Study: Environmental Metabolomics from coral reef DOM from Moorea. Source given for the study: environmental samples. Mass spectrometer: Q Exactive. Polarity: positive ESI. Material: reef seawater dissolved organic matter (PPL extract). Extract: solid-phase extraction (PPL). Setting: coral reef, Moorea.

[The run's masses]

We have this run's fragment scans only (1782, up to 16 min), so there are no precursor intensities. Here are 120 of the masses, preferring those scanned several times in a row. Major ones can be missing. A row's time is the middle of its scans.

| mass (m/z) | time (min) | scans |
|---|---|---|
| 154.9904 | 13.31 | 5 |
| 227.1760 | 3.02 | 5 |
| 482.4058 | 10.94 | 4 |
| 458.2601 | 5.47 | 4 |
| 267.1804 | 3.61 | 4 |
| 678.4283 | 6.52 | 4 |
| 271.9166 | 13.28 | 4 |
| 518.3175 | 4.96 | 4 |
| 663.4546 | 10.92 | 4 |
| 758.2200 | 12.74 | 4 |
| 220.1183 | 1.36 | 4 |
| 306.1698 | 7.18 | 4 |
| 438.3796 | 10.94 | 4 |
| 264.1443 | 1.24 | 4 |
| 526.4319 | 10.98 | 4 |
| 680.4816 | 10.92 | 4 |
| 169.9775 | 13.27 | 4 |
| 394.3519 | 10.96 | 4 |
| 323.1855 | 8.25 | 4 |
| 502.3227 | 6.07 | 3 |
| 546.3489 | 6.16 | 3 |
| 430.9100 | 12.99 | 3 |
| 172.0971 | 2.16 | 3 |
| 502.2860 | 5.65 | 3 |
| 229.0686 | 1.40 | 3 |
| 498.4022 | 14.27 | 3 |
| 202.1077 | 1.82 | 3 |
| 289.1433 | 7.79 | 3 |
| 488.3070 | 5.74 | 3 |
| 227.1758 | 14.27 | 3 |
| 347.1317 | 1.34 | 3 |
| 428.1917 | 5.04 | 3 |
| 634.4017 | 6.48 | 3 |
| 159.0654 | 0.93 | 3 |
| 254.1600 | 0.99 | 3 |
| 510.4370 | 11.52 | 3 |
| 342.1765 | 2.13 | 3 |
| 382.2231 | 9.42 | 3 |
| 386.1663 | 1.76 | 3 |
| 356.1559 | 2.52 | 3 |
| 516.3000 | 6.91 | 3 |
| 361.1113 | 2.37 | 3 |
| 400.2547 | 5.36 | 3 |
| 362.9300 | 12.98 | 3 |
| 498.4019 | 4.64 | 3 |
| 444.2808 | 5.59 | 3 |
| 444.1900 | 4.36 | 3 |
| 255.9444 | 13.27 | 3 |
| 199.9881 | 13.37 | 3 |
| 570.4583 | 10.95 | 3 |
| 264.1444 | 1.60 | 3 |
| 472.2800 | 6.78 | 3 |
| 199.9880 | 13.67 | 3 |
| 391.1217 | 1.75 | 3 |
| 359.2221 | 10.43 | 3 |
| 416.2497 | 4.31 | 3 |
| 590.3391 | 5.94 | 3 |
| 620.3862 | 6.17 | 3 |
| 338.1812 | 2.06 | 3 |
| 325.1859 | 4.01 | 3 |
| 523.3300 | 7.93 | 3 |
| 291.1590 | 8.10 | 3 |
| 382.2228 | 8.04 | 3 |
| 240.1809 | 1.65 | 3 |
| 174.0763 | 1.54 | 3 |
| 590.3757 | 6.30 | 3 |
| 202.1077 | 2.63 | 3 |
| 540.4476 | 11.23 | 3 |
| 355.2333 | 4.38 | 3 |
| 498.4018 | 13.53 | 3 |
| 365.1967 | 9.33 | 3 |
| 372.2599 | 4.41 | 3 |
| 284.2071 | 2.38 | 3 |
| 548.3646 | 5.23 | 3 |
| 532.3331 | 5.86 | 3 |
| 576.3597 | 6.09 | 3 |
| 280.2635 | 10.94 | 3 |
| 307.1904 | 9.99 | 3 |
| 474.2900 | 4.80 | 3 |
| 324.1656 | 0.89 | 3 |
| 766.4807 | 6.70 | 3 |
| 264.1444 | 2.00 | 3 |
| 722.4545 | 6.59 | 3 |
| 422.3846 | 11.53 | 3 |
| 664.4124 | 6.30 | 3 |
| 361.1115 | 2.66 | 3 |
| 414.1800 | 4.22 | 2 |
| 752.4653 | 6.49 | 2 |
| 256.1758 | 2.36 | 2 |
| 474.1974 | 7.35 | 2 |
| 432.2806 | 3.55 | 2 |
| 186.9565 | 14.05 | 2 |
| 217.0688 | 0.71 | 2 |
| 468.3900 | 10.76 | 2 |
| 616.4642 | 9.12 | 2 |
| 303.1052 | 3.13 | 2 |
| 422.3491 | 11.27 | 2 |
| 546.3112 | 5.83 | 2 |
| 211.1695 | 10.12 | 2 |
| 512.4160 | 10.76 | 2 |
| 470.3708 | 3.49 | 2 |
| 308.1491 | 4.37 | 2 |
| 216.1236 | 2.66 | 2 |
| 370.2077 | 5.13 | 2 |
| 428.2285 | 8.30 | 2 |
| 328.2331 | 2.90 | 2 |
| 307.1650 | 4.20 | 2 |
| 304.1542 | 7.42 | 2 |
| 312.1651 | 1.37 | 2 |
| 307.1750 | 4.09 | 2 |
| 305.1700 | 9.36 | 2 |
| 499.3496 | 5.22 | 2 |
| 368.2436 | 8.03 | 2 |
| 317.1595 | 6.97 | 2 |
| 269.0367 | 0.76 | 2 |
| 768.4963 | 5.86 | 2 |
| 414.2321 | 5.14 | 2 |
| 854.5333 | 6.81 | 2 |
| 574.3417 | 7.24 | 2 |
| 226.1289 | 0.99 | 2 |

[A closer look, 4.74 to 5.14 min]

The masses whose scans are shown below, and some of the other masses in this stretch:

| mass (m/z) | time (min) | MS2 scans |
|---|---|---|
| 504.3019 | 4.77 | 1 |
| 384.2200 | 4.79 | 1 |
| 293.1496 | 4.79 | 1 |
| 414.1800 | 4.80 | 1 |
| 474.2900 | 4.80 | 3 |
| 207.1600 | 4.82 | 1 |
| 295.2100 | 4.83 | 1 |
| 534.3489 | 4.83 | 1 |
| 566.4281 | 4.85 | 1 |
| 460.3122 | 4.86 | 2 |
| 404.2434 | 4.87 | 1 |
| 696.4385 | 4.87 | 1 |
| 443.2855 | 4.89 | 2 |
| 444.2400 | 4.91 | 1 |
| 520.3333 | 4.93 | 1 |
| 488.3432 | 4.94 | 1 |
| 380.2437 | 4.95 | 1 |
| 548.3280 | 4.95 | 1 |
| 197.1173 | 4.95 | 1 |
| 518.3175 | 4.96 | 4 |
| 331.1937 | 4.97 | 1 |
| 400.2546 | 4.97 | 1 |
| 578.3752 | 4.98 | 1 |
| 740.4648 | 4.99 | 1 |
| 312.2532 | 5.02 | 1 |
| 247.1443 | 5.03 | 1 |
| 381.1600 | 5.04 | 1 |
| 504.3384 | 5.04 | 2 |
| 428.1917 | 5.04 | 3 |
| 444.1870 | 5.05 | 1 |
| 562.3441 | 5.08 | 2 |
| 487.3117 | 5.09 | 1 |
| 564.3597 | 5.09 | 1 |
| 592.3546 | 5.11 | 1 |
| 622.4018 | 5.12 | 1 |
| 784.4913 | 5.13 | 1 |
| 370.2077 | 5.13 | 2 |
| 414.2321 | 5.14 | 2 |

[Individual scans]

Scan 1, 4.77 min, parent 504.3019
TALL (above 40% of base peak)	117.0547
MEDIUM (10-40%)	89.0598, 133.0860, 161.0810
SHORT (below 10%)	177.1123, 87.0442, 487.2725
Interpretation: [M+NH4]+ of C21H42O12, probably COC(=O)COCCOCCOCCOCCOCCOCCOCCOCCOCCO. Confidence 0.79.
Ranked candidates for C21H42O12 [M+NH4]+:
COC(=O)COCCOCCOCCOCCOCCOCCOCCOCCOCCO, p=0.79
something else, p=0.21
Peaks:
177.1123 C8H17O4+ (*CCOCCOCCOCCO)
161.0810 C7H13O4+
133.0860 C6H13O3+ (*CCOCCOCCO)
117.0547 C5H9O3+
89.0598 C4H9O2+ (*CCOCCO)
87.0442 C4H7O2+

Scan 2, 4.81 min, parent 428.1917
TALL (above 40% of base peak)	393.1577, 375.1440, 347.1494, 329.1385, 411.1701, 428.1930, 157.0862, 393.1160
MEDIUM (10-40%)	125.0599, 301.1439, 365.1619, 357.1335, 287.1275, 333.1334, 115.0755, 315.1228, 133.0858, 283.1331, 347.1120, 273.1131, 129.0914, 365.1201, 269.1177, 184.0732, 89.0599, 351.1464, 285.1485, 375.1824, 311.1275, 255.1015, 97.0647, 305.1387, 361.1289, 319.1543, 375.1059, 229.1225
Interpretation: Ion C20H30NO9+, likely [M+NH4]+ of C20H26O9; structure open. Confidence 0.95.
Peaks:
428.1930 precursor
375.1440 C20H23O7+ loss of 2 H2O + NH3
361.1289 C19H21O7+
357.1335 C20H21O6+
347.1494 C19H23O6+
347.1120 C18H19O7+
333.1334 C18H21O6+
329.1385 C19H21O5+
319.1543 C18H23O5+
315.1228 C18H19O5+
311.1275 C19H19O4+
305.1387 C17H21O5+
301.1439 C18H21O4+
287.1275 C17H19O4+
285.1485 C18H21O3+
283.1331 C18H19O3+
269.1177 C17H17O3+
229.1225 C15H17O2+
157.0862 C8H13O3+
133.0858 C6H13O3+
129.0914 C7H13O2+
125.0599 C7H9O2+
115.0755 C6H11O2+
97.0647 C6H9O+
89.0599 C4H9O2+

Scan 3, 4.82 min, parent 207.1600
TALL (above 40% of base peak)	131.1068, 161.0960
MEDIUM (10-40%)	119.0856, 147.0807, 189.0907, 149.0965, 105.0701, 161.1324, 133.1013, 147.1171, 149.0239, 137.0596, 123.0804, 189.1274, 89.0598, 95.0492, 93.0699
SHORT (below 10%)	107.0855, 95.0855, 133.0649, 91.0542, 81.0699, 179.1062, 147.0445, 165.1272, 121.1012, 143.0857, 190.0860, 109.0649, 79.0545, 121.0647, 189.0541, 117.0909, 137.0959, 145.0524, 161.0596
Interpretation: Ion C10H23O4+, likely [M+H]+ of C10H22O4; structure open.

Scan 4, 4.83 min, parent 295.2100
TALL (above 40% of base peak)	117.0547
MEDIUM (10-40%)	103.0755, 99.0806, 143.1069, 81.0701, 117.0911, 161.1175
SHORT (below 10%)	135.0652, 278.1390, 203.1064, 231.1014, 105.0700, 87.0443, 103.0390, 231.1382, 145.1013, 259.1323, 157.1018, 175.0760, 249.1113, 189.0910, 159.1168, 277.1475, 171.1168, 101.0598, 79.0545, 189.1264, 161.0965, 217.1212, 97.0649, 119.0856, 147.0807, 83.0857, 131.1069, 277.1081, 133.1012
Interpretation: By mass alone: 161.1175 C8H17O3+, 135.0652 C5H11O4+, 117.0911 C6H13O2+, 105.0700 C8H9+, 103.0755 C5H11O2+, 99.0806 C6H11O+, 87.0443 C4H7O2+, 81.0701 C6H9+.

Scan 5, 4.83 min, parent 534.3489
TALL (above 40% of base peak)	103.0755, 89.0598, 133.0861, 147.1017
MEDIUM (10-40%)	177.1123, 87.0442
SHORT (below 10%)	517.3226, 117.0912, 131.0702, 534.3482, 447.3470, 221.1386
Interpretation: [M+NH4]+ of C23H48O12, probably COCCOCCOCCOCCOCCOCCOCCOCCOCCOCCOCCO. Confidence 0.77.
Ranked candidates for C23H48O12 [M+NH4]+:
COCCOCCOCCOCCOCCOCCOCCOCCOCCOCCOCCO, p=0.77
something else, p=0.23
Peaks:
534.3482 precursor
517.3226 C23H49O12+ loss of NH3
177.1123 C8H17O4+
147.1017 C7H15O3+ (*CCOCCOCCOC)
133.0861 C6H13O3+
103.0755 C5H11O2+ (*CCOCCOC)
89.0598 C4H9O2+
87.0442 C4H7O2+

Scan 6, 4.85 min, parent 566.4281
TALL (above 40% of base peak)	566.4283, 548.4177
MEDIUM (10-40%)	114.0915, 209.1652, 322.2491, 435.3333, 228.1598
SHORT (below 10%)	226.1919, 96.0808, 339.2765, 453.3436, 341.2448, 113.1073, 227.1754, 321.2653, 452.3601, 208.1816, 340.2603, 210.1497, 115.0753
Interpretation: [M+H]+ of C30H55N5O5; best candidate, uncertain: O=C1CCCCCNC(=O)CCCCCNC(=O)CCCCCNC(=O)CCCCCNC(=O)CCCCCN1. Confidence 0.58.
Ranked candidates for C30H55N5O5 [M+H]+:
O=C1CCCCCNC(=O)CCCCCNC(=O)CCCCCNC(=O)CCCCCNC(=O)CCCCCN1, p=0.58
something else, p=0.42
Peaks:
566.4283 precursor
548.4177 C30H54N5O4+ loss of H2O
453.3436 C24H45N4O4+
452.3601 C24H46N5O3+
435.3333 C24H43N4O3+
341.2448 C18H33N2O4+
340.2603 C18H34N3O3+
339.2765 C18H35N4O2+
322.2491 C18H32N3O2+
321.2653 C18H33N4O+
228.1598 C12H22NO3+
227.1754 C12H23N2O2+
226.1919 C12H24N3O+
209.1652 C12H21N2O+
208.1816 C12H22N3+
114.0915 C6H12NO+
113.1073 C6H13N2+
96.0808 C6H10N+

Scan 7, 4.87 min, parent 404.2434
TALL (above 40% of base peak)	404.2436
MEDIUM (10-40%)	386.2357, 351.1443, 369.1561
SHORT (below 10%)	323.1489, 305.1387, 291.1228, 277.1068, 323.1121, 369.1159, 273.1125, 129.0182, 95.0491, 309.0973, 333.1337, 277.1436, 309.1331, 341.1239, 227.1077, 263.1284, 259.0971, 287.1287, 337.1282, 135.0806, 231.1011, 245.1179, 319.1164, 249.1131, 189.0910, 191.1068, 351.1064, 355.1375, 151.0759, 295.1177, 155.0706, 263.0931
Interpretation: By mass alone: 155.0706 C8H11O3+, 151.0759 C9H11O2+, 135.0806 C9H11O+, 95.0491 C6H7O+.

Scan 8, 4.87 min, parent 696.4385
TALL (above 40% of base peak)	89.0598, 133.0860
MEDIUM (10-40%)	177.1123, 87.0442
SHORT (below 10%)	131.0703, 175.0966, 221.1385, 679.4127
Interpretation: [M+NH4]+ of C30H62O16, probably HO-PEG15-OH, OCCOCCOCCOCCOCCOCCOCCOCCOCCOCCOCCOCCOCCOCCOCCO. Confidence 0.89.
Ranked candidates for C30H62O16 [M+NH4]+:
HO-PEG15-OH, OCCOCCOCCOCCOCCOCCOCCOCCOCCOCCOCCOCCOCCOCCOCCO, p=0.89
something else, p=0.11
Peaks:
177.1123 C8H17O4+ (*CCOCCOCCOCCO)
133.0860 C6H13O3+ (*CCOCCOCCO)
131.0703 C6H11O3+
89.0598 C4H9O2+ (*CCOCCO)
87.0442 C4H7O2+

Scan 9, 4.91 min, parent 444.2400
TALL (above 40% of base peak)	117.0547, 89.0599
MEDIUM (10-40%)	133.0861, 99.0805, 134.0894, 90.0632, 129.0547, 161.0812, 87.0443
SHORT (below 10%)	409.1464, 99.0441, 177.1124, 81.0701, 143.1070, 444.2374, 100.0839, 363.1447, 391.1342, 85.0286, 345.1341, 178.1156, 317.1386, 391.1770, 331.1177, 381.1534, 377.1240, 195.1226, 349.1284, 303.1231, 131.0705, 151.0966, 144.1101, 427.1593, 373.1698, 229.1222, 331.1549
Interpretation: By mass alone: 161.0812 C7H13O4+, 143.1070 C8H15O2+, 133.0861 C6H13O3+, 129.0547 C6H9O3+, 117.0547 C5H9O3+, 99.0805 C6H11O+, 99.0441 C5H7O2+, 89.0599 C4H9O2+, 87.0443 C4H7O2+, 81.0701 C6H9+. Commonly read as 133.0861 (polyethylene glycol unit), 89.0599 (polyethylene glycol unit), though other structures fit. Candidate ion formulas, none certain: C25H34NO6+, score 0.11.

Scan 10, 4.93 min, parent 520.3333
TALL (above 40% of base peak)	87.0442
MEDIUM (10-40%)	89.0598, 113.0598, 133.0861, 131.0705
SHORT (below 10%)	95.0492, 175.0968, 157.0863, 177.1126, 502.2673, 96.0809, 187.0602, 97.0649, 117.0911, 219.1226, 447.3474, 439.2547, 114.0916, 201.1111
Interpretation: [M+NH4]+ of C22H46O12, probably undecaethylene glycol, OCCOCCOCCOCCOCCOCCOCCOCCOCCOCCOCCO. Confidence 0.71.
Ranked candidates for C22H46O12 [M+NH4]+:
undecaethylene glycol, OCCOCCOCCOCCOCCOCCOCCOCCOCCOCCOCCO, p=0.71
something else, p=0.29
Peaks:
187.0602 C8H11O5+
177.1126 C8H17O4+ (*CCOCCOCCOCCO)
175.0968 C8H15O4+
157.0863 C8H13O3+
133.0861 C6H13O3+ (*CCOCCOCCO)
131.0705 C6H11O3+
113.0598 C6H9O2+
97.0649 C6H9O+
95.0492 C6H7O+
89.0598 C4H9O2+ (*CCOCCO)
87.0442 C4H7O2+

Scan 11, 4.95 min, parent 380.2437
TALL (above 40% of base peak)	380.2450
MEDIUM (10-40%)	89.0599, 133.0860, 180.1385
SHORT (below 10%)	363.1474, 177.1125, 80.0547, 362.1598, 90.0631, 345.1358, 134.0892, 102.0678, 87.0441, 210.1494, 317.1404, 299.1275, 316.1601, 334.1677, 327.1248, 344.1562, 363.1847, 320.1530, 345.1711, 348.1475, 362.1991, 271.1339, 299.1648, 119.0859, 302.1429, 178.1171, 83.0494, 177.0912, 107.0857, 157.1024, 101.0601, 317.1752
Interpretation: Ion C21H34NO5+, likely [M+H]+ of C21H33NO5; structure open. Confidence 0.74.
Peaks:
380.2450 precursor
317.1752 C19H25O4+
299.1648 C19H23O3+
210.1494 C12H20NO2+
180.1385 C11H18NO+
177.0912 C11H13O2+
119.0859 C9H11+
107.0857 C8H11+
101.0601 C5H9O2+
87.0441 C4H7O2+
83.0494 C5H7O+

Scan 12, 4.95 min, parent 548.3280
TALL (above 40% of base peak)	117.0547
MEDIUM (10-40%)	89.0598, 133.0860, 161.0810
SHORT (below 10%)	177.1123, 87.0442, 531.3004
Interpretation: [M+NH4]+ of C23H46O13, probably COC(=O)COCCOCCOCCOCCOCCOCCOCCOCCOCCOCCO. Confidence 0.73.
Ranked candidates for C23H46O13 [M+NH4]+:
COC(=O)COCCOCCOCCOCCOCCOCCOCCOCCOCCOCCO, p=0.73
O=C(O)CCOCCOCCOCCOCCOCCOCCOCCOCCOCCOCCO, p=0.04
something else, p=0.23
Peaks:
177.1123 C8H17O4+ (*CCOCCOCCOCCO)
161.0810 C7H13O4+
133.0860 C6H13O3+ (*CCOCCOCCO)
117.0547 C5H9O3+
89.0598 C4H9O2+ (*CCOCCO)
87.0442 C4H7O2+

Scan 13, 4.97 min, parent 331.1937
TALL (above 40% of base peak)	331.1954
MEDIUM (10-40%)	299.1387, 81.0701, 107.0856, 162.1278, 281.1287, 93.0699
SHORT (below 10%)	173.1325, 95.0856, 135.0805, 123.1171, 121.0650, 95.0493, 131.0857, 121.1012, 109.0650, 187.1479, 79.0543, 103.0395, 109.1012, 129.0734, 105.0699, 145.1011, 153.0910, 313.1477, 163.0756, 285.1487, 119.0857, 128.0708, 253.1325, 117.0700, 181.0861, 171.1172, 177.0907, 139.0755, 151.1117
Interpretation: By mass alone: 173.1325 C13H17+, 171.1172 C13H15+, 162.1278 C11H16N+, 151.1117 C10H15O+, 145.1011 C11H13+, 131.0857 C10H11+, 128.0708 C6H10NO2+, 123.1171 C9H15+, 121.1012 C9H13+, 121.0650 C8H9O+, 119.0857 C9H11+, 117.0700 C9H9+, 109.1012 C8H13+, 109.0650 C7H9O+, 107.0856 C8H11+, 105.0699 C8H9+, 103.0395 C4H7O3+, 95.0856 C7H11+, 95.0493 C6H7O+, 93.0699 C7H9+, 81.0701 C6H9+, 79.0543 C6H7+.

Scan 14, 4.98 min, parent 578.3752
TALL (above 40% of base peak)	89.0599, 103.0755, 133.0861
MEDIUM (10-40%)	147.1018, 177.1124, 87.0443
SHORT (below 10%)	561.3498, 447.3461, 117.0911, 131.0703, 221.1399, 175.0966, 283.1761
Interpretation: [M+NH4]+ of C25H52O13, probably COCCOCCOCCOCCOCCOCCOCCOCCOCCOCCOCCOCCO. Confidence 0.70.
Ranked candidates for C25H52O13 [M+NH4]+:
COCCOCCOCCOCCOCCOCCOCCOCCOCCOCCOCCOCCO, p=0.70
something else, p=0.30
Peaks:
561.3498 C25H53O13+ loss of NH3
177.1124 C8H17O4+
147.1018 C7H15O3+ (*CCOCCOCCOC)
133.0861 C6H13O3+
117.0911 C6H13O2+
103.0755 C5H11O2+ (*CCOCCOC)
89.0599 C4H9O2+
87.0443 C4H7O2+

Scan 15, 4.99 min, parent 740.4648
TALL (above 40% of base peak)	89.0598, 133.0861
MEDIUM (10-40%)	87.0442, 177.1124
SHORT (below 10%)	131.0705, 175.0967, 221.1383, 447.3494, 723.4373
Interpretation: [M+NH4]+ of C32H66O17, probably HO-PEG16-OH, OCCOCCOCCOCCOCCOCCOCCOCCOCCOCCOCCOCCOCCOCCOCCOCCO. Confidence 0.84. Class: Organooxygen compounds.
Ranked candidates for C32H66O17 [M+NH4]+:
HO-PEG16-OH, OCCOCCOCCOCCOCCOCCOCCOCCOCCOCCOCCOCCOCCOCCOCCOCCO, p=0.84
something else, p=0.16
Peaks:
177.1124 C8H17O4+ (*CCOCCOCCOCCO)
133.0861 C6H13O3+ (*CCOCCOCCO)
131.0705 C6H11O3+
89.0598 C4H9O2+ (*CCOCCO)
87.0442 C4H7O2+

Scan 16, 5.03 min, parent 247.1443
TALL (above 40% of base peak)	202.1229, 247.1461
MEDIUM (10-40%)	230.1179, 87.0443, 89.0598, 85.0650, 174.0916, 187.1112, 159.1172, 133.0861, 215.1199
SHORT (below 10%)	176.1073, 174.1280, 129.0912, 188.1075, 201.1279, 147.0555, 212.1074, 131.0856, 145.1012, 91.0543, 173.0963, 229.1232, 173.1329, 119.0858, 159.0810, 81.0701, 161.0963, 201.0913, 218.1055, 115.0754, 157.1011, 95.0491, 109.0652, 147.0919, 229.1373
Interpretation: Mass differences fit NH3 to 230.1179, CH3NO to 202.1229. By mass alone: 174.1280 C12H16N+, 173.1329 C13H17+, 159.1172 C12H15+, 145.1012 C11H13+, 131.0856 C10H11+, 129.0912 C7H13O2+, 119.0858 C9H11+, 91.0543 C7H7+, 89.0598 C4H9O2+, 87.0443 C4H7O2+, 85.0650 C5H9O+, 81.0701 C6H9+. Commonly read as 89.0598 (polyethylene glycol unit), though other structures fit.

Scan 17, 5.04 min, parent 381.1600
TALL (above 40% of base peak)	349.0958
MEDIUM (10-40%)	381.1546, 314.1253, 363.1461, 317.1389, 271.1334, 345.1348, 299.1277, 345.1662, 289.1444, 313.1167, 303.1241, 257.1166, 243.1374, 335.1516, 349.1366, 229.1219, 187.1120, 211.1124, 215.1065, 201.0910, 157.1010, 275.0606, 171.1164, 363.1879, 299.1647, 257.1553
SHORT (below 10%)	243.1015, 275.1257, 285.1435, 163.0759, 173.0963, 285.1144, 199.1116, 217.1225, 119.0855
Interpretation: By mass alone: 157.1010 C12H13+, 119.0855 C9H11+.

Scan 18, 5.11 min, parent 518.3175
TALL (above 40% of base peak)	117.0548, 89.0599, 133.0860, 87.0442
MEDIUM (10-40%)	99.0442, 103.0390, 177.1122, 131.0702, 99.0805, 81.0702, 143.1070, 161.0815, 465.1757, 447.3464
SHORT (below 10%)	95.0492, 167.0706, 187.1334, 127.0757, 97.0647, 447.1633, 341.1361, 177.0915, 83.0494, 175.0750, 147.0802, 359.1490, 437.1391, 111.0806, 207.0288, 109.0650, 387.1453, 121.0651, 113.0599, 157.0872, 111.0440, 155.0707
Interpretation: Ion C22H48NO12+, likely [M+NH4]+ of C22H44O12; structure open. Confidence 0.85.
Peaks:
187.1334 C10H19O3+
177.1122 C8H17O4+
177.0915 C11H13O2+
175.0750 C11H11O2+
167.0706 C9H11O3+
161.0815 C7H13O4+
147.0802 C10H11O+
143.1070 C8H15O2+
133.0860 C6H13O3+
131.0702 C6H11O3+
127.0757 C7H11O2+
117.0548 C5H9O3+
103.0390 C4H7O3+
99.0805 C6H11O+
99.0442 C5H7O2+
97.0647 C6H9O+
95.0492 C6H7O+
89.0599 C4H9O2+
87.0442 C4H7O2+
83.0494 C5H7O+
81.0702 C6H9+

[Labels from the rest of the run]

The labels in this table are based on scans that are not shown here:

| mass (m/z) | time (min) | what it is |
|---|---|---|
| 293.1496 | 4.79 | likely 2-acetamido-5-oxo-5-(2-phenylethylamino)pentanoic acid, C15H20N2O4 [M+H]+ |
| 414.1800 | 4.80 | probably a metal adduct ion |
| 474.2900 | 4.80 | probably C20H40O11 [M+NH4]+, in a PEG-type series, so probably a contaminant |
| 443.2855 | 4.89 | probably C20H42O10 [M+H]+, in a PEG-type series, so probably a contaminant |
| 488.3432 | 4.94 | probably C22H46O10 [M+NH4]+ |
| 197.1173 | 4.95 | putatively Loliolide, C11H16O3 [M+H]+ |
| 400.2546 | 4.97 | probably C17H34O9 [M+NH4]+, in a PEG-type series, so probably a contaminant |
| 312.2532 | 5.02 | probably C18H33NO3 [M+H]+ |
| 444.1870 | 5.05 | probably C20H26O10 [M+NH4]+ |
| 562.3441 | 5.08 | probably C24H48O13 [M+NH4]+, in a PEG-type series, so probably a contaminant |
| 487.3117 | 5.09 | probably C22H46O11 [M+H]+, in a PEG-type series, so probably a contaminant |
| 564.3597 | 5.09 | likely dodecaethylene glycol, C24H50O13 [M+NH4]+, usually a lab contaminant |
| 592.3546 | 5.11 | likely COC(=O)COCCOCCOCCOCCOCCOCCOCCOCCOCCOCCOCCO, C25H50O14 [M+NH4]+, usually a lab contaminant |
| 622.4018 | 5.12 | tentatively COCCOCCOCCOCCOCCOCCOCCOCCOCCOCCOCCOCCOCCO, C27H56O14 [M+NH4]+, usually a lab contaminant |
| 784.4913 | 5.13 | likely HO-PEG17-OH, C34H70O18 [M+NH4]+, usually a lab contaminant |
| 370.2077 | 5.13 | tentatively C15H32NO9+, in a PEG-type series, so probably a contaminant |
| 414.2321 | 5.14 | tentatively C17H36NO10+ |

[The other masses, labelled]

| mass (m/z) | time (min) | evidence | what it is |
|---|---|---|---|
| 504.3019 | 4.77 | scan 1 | likely COC(=O)COCCOCCOCCOCCOCCOCCOCCOCCOCCO, C21H42O12 [M+NH4]+, usually a lab contaminant |
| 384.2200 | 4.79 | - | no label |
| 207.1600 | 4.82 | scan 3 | probably C10H22O4 [M+H]+ |
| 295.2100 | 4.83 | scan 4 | no label |
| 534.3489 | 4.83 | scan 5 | likely COCCOCCOCCOCCOCCOCCOCCOCCOCCOCCOCCO, C23H48O12 [M+NH4]+, usually a lab contaminant |
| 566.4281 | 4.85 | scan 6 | tentatively O=C1CCCCCNC(=O)CCCCCNC(=O)CCCCCNC(=O)CCCCCNC(=O)CCCCCN1, C30H55N5O5 [M+H]+, usually a lab contaminant |
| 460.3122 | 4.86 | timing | probably [M+NH4]+ of the molecule that gives 443.2855 (C20H42O10), in a PEG-type series, so probably a contaminant |
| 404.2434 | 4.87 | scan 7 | no label |
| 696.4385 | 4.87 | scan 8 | likely HO-PEG15-OH, C30H62O16 [M+NH4]+, usually a lab contaminant |
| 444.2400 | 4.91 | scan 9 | no label |
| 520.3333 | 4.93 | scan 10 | likely undecaethylene glycol, C22H46O12 [M+NH4]+, usually a lab contaminant |
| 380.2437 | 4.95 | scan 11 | probably C21H33NO5 [M+H]+ |
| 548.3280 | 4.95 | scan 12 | likely COC(=O)COCCOCCOCCOCCOCCOCCOCCOCCOCCOCCO, C23H46O13 [M+NH4]+, usually a lab contaminant |
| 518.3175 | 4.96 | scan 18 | probably C22H44O12 [M+NH4]+, in a PEG-type series, so probably a contaminant |
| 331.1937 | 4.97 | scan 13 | no label |
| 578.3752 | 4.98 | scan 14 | likely COCCOCCOCCOCCOCCOCCOCCOCCOCCOCCOCCOCCO, C25H52O13 [M+NH4]+, usually a lab contaminant |
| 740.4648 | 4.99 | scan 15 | likely HO-PEG16-OH, C32H66O17 [M+NH4]+, usually a lab contaminant |
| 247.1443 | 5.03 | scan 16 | no label |
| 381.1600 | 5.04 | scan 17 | no label |
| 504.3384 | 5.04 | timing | probably [M+NH4]+ of the molecule that gives 487.3117 (C22H46O11), in a PEG-type series, so probably a contaminant |
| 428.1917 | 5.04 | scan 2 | probably C20H26O9 [M+NH4]+ |

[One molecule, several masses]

- At 4.89 min, 2 masses probably come from one molecule, C20H42O10, in a PEG-type series, so probably a contaminant: 443.2855 [M+H]+ and 460.3122 [M+NH4]+.
- At 5.09 min, 2 masses probably come from one molecule, C22H46O11, in a PEG-type series, so probably a contaminant: 487.3117 [M+H]+ and 504.3384 [M+NH4]+.